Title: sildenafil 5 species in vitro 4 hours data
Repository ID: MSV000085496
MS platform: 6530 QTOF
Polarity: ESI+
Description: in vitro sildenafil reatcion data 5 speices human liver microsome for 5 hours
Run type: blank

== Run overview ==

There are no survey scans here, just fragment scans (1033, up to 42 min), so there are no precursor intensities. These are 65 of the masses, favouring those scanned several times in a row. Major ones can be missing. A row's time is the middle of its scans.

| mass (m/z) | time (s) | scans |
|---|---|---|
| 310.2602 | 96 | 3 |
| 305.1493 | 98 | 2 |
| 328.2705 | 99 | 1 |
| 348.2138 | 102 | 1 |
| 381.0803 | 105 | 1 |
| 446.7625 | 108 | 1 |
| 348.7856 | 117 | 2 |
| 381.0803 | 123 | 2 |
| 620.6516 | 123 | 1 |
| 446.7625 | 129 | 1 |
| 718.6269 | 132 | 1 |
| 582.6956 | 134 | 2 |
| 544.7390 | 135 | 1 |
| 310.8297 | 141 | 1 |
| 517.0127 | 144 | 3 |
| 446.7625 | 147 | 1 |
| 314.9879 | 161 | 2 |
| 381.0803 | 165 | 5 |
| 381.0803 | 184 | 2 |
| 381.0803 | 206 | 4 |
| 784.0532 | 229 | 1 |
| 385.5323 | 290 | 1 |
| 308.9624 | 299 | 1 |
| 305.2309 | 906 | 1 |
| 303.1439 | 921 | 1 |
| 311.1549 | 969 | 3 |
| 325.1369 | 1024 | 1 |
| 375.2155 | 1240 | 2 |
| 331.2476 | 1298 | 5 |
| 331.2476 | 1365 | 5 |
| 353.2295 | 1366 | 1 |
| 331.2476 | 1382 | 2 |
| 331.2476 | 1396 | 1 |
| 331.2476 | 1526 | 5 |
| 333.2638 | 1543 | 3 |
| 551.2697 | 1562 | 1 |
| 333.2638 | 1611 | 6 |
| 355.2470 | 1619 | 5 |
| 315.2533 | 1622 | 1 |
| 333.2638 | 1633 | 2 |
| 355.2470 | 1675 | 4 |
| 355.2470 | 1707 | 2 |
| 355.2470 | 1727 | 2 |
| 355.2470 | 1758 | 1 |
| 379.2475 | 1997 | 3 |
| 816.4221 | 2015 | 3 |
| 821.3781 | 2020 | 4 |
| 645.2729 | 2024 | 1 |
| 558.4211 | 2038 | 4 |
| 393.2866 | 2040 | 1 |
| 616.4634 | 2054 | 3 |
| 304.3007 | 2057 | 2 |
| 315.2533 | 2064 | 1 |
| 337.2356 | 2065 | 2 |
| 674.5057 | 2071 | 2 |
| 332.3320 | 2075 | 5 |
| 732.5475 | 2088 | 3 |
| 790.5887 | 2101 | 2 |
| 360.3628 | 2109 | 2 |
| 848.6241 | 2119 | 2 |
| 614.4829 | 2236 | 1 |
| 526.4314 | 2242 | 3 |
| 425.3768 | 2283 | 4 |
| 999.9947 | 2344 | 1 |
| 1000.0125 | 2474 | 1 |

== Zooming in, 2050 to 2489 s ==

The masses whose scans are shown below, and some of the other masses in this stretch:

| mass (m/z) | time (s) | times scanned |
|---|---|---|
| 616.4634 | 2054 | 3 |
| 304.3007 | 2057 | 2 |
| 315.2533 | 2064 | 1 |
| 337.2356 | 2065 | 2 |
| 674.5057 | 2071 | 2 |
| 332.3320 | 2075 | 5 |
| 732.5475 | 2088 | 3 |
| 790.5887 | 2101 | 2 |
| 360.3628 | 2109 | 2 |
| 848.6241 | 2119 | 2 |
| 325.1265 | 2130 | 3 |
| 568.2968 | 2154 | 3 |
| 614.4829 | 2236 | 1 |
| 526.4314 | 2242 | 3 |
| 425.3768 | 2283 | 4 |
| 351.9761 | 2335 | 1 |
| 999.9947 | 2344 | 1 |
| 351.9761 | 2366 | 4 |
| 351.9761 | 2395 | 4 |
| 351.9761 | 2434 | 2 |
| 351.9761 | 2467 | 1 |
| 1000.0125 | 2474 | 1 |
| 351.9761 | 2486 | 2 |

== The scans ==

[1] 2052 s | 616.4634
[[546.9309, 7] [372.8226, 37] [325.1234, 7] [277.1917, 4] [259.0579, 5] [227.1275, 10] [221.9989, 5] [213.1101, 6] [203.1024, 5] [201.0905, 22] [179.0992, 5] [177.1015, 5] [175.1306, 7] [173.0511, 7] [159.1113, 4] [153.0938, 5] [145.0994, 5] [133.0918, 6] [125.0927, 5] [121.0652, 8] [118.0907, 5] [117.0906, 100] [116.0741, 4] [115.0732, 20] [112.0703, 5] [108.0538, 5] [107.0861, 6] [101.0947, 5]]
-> [M+NH4]+ of C30H62O11; a weak lead is PPG (10), CC(O)COC(C)COC(C)COC(C)COC(C)COC(C)COC(C)COC(C)COC(C)COC(C)CO or something close to it.
Structure candidates for C30H62O11 [M+NH4]+, most likely first: PPG (10), CC(O)COC(C)COC(C)COC(C)COC(C)COC(C)COC(C)COC(C)COC(C)COC(C)CO 41% | none of these 59%
Peaks: m/z 107.0861 C8H11+ | m/z 117.0906 C6H13O2+ | m/z 121.0652 C8H9O+

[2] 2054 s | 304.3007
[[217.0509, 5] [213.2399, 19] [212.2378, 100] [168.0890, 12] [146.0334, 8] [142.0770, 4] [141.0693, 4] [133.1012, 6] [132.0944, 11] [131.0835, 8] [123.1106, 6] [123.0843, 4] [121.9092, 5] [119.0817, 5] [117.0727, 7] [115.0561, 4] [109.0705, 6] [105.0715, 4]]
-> Tentative composition C21H38N+. Class: Benzene and substituted derivatives.
Peaks: m/z 132.0944 C10H12+• | m/z 133.1012 C10H13+ | m/z 212.2378 C14H30N+ (C7H8 lost)

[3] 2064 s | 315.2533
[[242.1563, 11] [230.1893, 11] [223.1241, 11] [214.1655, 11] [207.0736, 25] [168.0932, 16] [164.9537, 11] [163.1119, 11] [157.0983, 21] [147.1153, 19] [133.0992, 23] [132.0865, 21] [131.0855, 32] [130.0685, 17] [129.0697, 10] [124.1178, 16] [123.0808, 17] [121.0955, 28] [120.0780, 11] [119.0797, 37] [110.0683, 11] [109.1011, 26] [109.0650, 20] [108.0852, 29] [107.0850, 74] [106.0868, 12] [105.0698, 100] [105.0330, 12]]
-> Tentative composition C18H35O4+.

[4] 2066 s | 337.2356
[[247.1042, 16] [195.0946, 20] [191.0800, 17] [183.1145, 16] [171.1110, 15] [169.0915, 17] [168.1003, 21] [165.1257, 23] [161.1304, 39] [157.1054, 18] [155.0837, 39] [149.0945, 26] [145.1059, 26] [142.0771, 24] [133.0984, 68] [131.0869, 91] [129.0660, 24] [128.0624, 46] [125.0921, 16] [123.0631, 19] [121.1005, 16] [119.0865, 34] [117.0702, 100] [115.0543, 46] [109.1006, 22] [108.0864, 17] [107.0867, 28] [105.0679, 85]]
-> Tentative composition C20H33O4+. Some main peaks are unassigned, so the spectrum may be mixed.

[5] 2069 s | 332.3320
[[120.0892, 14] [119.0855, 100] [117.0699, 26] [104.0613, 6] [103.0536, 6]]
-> [M]+ of C23H42N; a weak lead is dodecyl-[(4-ethylphenyl)methyl]-dimethylazanium, CCCCCCCCCCCC[N+](C)(C)Cc1ccc(CC)cc1 or something close to it.
Peaks: m/z 117.0699 C9H9+ | m/z 119.0855 C9H11+

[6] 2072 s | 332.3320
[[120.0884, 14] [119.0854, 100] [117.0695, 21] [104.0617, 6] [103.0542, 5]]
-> [M]+ of C23H42N; a weak lead is dodecyl-[(4-ethylphenyl)methyl]-dimethylazanium, CCCCCCCCCCCC[N+](C)(C)Cc1ccc(CC)cc1 or something close to it.
Peaks: m/z 103.0542 C8H7+ | m/z 117.0695 C9H9+ | m/z 119.0854 C9H11+

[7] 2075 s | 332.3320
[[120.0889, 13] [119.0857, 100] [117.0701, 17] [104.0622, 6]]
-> [M]+ of C23H42N; a weak lead is dodecyl-[(4-ethylphenyl)methyl]-dimethylazanium, CCCCCCCCCCCC[N+](C)(C)Cc1ccc(CC)cc1 or something close to it.
Peaks: m/z 117.0701 C9H9+ | m/z 119.0857 C9H11+

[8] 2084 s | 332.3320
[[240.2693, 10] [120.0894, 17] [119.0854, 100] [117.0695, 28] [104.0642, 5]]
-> [M]+ of C23H42N; a weak lead is dodecyl-[(4-ethylphenyl)methyl]-dimethylazanium, CCCCCCCCCCCC[N+](C)(C)Cc1ccc(CC)cc1 or something close to it.
Peaks: m/z 117.0695 C9H9+ | m/z 119.0854 C9H11+ | m/z 240.2693 C16H34N+ (C7H8 lost)

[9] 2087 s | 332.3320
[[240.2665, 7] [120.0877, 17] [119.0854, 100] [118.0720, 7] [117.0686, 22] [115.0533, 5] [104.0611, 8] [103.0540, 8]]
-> [M]+ of C23H42N; a weak lead is dodecyl-[(4-ethylphenyl)methyl]-dimethylazanium, CCCCCCCCCCCC[N+](C)(C)Cc1ccc(CC)cc1 or something close to it.
Peaks: m/z 103.0540 C8H7+ | m/z 119.0854 C9H11+

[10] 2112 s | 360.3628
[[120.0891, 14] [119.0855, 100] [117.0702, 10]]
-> [M]+ of C25H46N; a weak lead is (4-ethylphenyl)methyl-dimethyl-tetradecylazanium, CCCCCCCCCCCCCC[N+](C)(C)Cc1ccc(CC)cc1 or something close to it. Class: Benzene and substituted derivatives.
Peaks: m/z 117.0702 C9H9+ | m/z 119.0855 C9H11+

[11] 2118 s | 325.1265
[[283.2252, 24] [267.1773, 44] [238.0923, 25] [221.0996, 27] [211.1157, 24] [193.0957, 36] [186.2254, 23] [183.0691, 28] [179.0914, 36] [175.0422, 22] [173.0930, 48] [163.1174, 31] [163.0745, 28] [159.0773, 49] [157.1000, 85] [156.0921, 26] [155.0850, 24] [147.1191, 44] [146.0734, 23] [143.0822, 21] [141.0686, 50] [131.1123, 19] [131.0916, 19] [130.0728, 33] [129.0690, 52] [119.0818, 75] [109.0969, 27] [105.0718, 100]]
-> Tentative composition C16H21O7+. This scan alone may not settle the call. Some main peaks are unassigned, so the spectrum may be mixed.

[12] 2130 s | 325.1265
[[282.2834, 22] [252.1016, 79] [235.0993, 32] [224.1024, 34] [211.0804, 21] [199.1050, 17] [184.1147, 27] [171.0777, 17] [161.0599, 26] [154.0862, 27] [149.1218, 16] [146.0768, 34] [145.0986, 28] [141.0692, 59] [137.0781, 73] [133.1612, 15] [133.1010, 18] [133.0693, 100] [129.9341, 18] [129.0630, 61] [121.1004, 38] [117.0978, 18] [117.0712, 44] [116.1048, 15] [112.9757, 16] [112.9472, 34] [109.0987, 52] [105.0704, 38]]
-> Tentative composition C16H21O7+. This scan alone may not settle the call. Some main peaks are unassigned, so the spectrum may be mixed.

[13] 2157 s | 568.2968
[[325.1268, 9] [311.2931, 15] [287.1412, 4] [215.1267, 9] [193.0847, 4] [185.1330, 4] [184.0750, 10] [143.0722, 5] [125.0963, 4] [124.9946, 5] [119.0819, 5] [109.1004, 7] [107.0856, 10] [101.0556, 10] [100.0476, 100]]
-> Tentative composition C25H46NO13+. This spectrum alone may not be enough to confirm it. Some main peaks are unassigned, so the spectrum may be mixed.

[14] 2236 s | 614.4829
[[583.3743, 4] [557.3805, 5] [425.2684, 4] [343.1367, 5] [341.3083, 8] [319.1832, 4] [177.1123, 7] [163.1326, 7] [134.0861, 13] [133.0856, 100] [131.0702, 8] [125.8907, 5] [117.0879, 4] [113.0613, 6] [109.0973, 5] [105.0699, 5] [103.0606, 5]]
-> Tentative composition C31H68NO10+.
Structure candidates for C31H64O10 [M+NH4]+, most likely first: CCCCCCCCCCCCCOCCOCCOCCOCCOCCOCCOCCOCCOCCO 19% | CC(C)CCCCCCCCCCOCCOCCOCCOCCOCCOCCOCCOCCOCCO 4% | none of these 77%
Peaks: m/z 105.0699 C8H9+ | m/z 131.0702 C6H11O3+ | m/z 133.0856 C6H13O3+ | m/z 163.1326 C8H19O3+ | m/z 177.1123 C8H17O4+

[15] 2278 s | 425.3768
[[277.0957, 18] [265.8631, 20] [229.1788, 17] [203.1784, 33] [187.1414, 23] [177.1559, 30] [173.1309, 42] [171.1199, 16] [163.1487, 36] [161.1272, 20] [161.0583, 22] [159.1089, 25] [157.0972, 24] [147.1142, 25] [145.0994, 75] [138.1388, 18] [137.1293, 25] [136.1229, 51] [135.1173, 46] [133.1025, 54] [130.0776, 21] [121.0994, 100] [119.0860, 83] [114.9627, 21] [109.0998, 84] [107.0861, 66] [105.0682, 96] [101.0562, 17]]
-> The ion is C30H49O+. Some main peaks are unassigned, so the spectrum may be mixed.

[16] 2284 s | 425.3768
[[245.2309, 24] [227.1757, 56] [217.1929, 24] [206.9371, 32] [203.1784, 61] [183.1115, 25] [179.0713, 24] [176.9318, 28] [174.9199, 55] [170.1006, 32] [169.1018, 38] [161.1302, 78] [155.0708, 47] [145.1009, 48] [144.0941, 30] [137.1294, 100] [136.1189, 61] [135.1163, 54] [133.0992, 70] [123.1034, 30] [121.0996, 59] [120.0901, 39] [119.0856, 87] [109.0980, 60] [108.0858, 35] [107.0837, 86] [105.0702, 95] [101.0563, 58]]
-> Tentative composition C30H49O+. Some main peaks are unassigned, so the spectrum may be mixed.

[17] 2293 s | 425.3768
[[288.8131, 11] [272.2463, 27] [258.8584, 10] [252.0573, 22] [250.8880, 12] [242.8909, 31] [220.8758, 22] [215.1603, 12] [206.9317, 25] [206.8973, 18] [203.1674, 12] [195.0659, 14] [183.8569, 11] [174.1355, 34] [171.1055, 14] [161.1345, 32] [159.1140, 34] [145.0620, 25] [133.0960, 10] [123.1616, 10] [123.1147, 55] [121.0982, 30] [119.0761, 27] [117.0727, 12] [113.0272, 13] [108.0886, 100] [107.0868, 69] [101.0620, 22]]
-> Tentative composition C30H49O+. Some main peaks are unassigned, so the spectrum may be mixed.

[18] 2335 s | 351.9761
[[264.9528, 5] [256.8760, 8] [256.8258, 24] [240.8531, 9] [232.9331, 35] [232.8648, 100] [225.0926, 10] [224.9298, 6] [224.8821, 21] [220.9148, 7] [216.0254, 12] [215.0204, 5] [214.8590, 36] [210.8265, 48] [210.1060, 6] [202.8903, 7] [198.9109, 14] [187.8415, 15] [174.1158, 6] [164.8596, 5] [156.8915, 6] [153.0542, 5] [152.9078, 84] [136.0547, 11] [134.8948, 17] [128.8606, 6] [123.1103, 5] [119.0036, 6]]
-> Reads as inorganic or metal-containing ion.

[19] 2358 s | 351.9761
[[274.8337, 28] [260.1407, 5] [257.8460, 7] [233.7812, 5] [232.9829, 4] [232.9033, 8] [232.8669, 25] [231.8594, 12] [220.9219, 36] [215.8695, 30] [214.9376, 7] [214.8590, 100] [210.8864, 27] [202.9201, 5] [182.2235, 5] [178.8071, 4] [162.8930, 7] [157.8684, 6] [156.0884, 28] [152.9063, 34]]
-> Reads as inorganic or metal-containing ion.

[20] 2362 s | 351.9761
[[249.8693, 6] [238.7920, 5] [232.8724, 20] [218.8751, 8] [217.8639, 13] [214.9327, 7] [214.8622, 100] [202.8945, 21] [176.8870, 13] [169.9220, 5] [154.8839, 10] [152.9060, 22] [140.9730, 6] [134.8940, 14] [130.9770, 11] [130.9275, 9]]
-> Reads as inorganic or metal-containing ion.

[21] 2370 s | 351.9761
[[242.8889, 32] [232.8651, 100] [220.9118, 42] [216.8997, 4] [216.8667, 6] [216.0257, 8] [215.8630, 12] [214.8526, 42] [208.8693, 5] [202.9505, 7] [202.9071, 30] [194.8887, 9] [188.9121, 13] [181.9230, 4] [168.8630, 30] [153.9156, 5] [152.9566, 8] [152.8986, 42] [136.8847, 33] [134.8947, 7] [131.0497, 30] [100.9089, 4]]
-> Reads as inorganic or metal-containing ion.

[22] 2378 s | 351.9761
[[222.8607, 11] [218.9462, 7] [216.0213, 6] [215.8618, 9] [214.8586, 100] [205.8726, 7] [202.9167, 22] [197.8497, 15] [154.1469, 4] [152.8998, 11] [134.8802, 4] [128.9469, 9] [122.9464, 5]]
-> Reads as inorganic or metal-containing ion.

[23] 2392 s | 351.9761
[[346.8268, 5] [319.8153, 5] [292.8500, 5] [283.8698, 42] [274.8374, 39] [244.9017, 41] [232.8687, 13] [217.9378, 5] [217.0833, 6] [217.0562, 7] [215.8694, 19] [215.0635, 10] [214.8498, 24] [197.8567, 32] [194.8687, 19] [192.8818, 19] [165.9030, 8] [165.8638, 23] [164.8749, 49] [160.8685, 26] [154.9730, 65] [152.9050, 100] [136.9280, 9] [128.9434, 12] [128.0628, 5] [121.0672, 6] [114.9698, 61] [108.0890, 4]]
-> Reads as inorganic or metal-containing ion.

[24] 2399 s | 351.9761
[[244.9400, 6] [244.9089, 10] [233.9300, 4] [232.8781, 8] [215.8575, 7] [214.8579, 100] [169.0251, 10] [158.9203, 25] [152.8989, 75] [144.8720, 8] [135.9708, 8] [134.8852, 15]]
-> Reads as inorganic or metal-containing ion.

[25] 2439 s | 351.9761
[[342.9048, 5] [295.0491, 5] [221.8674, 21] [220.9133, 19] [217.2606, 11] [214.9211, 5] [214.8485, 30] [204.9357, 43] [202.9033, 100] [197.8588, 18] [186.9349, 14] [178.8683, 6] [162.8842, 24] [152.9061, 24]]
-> Reads as inorganic or metal-containing ion.

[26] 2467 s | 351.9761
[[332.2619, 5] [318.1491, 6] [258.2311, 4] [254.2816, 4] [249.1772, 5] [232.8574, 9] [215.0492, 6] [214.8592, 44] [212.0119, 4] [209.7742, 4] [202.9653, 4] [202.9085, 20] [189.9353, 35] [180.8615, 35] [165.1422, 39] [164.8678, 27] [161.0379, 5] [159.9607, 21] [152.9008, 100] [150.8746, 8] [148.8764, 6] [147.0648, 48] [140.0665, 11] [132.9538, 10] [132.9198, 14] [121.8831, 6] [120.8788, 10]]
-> Reads as inorganic or metal-containing ion.

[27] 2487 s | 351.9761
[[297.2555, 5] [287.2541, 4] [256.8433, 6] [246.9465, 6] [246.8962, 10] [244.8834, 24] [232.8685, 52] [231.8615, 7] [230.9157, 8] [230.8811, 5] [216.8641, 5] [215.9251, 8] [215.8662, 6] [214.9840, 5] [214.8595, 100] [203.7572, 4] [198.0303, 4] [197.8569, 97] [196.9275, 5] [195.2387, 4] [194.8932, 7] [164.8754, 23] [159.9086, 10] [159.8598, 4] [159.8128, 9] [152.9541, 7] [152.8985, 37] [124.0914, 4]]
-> Reads as inorganic or metal-containing ion.

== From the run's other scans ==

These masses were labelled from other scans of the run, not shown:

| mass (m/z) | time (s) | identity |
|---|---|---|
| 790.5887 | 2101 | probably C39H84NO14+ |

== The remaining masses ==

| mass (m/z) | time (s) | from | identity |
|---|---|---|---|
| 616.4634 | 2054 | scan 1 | tentatively PPG (10) or an isomer, C30H62O11 [M+NH4]+, usually a lab contaminant |
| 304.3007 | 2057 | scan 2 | tentatively C21H38N+ |
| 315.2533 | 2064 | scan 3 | tentatively C18H35O4+ |
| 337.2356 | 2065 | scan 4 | tentatively C20H33O4+ (the spectrum may be mixed) |
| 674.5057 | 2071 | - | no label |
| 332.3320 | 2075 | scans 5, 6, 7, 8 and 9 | tentatively dodecyl-[(4-ethylphenyl)methyl]-dimethylazanium or an isomer, C23H42N [M]+, usually a lab contaminant |
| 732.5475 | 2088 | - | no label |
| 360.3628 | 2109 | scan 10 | tentatively (4-ethylphenyl)methyl-dimethyl-tetradecylazanium or an isomer, C25H46N [M]+, usually a lab contaminant |
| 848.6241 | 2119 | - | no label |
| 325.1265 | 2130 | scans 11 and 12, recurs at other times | tentatively C16H21O7+ (the spectrum may be mixed) (perhaps background, or a peak's tail) |
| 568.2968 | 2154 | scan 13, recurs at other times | tentatively C25H46NO13+ (the spectrum may be mixed) (perhaps background, or a peak's tail) |
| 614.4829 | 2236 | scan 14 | tentatively C31H68NO10+ |
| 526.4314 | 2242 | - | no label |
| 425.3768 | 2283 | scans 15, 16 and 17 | probably C30H49O+ (the spectrum may be mixed) |
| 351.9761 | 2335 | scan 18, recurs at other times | probably an inorganic or metal-containing ion (perhaps background, or a peak's tail) |
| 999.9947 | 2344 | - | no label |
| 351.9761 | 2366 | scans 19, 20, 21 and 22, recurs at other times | probably an inorganic or metal-containing ion (perhaps background, or a peak's tail) |
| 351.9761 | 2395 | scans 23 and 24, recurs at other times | probably an inorganic or metal-containing ion (perhaps background, or a peak's tail) |
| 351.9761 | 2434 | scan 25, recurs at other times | probably an inorganic or metal-containing ion (perhaps background, or a peak's tail) |
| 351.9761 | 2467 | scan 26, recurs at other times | probably an inorganic or metal-containing ion (perhaps background, or a peak's tail) |
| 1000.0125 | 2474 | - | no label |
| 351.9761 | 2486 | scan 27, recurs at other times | probably an inorganic or metal-containing ion (perhaps background, or a peak's tail) |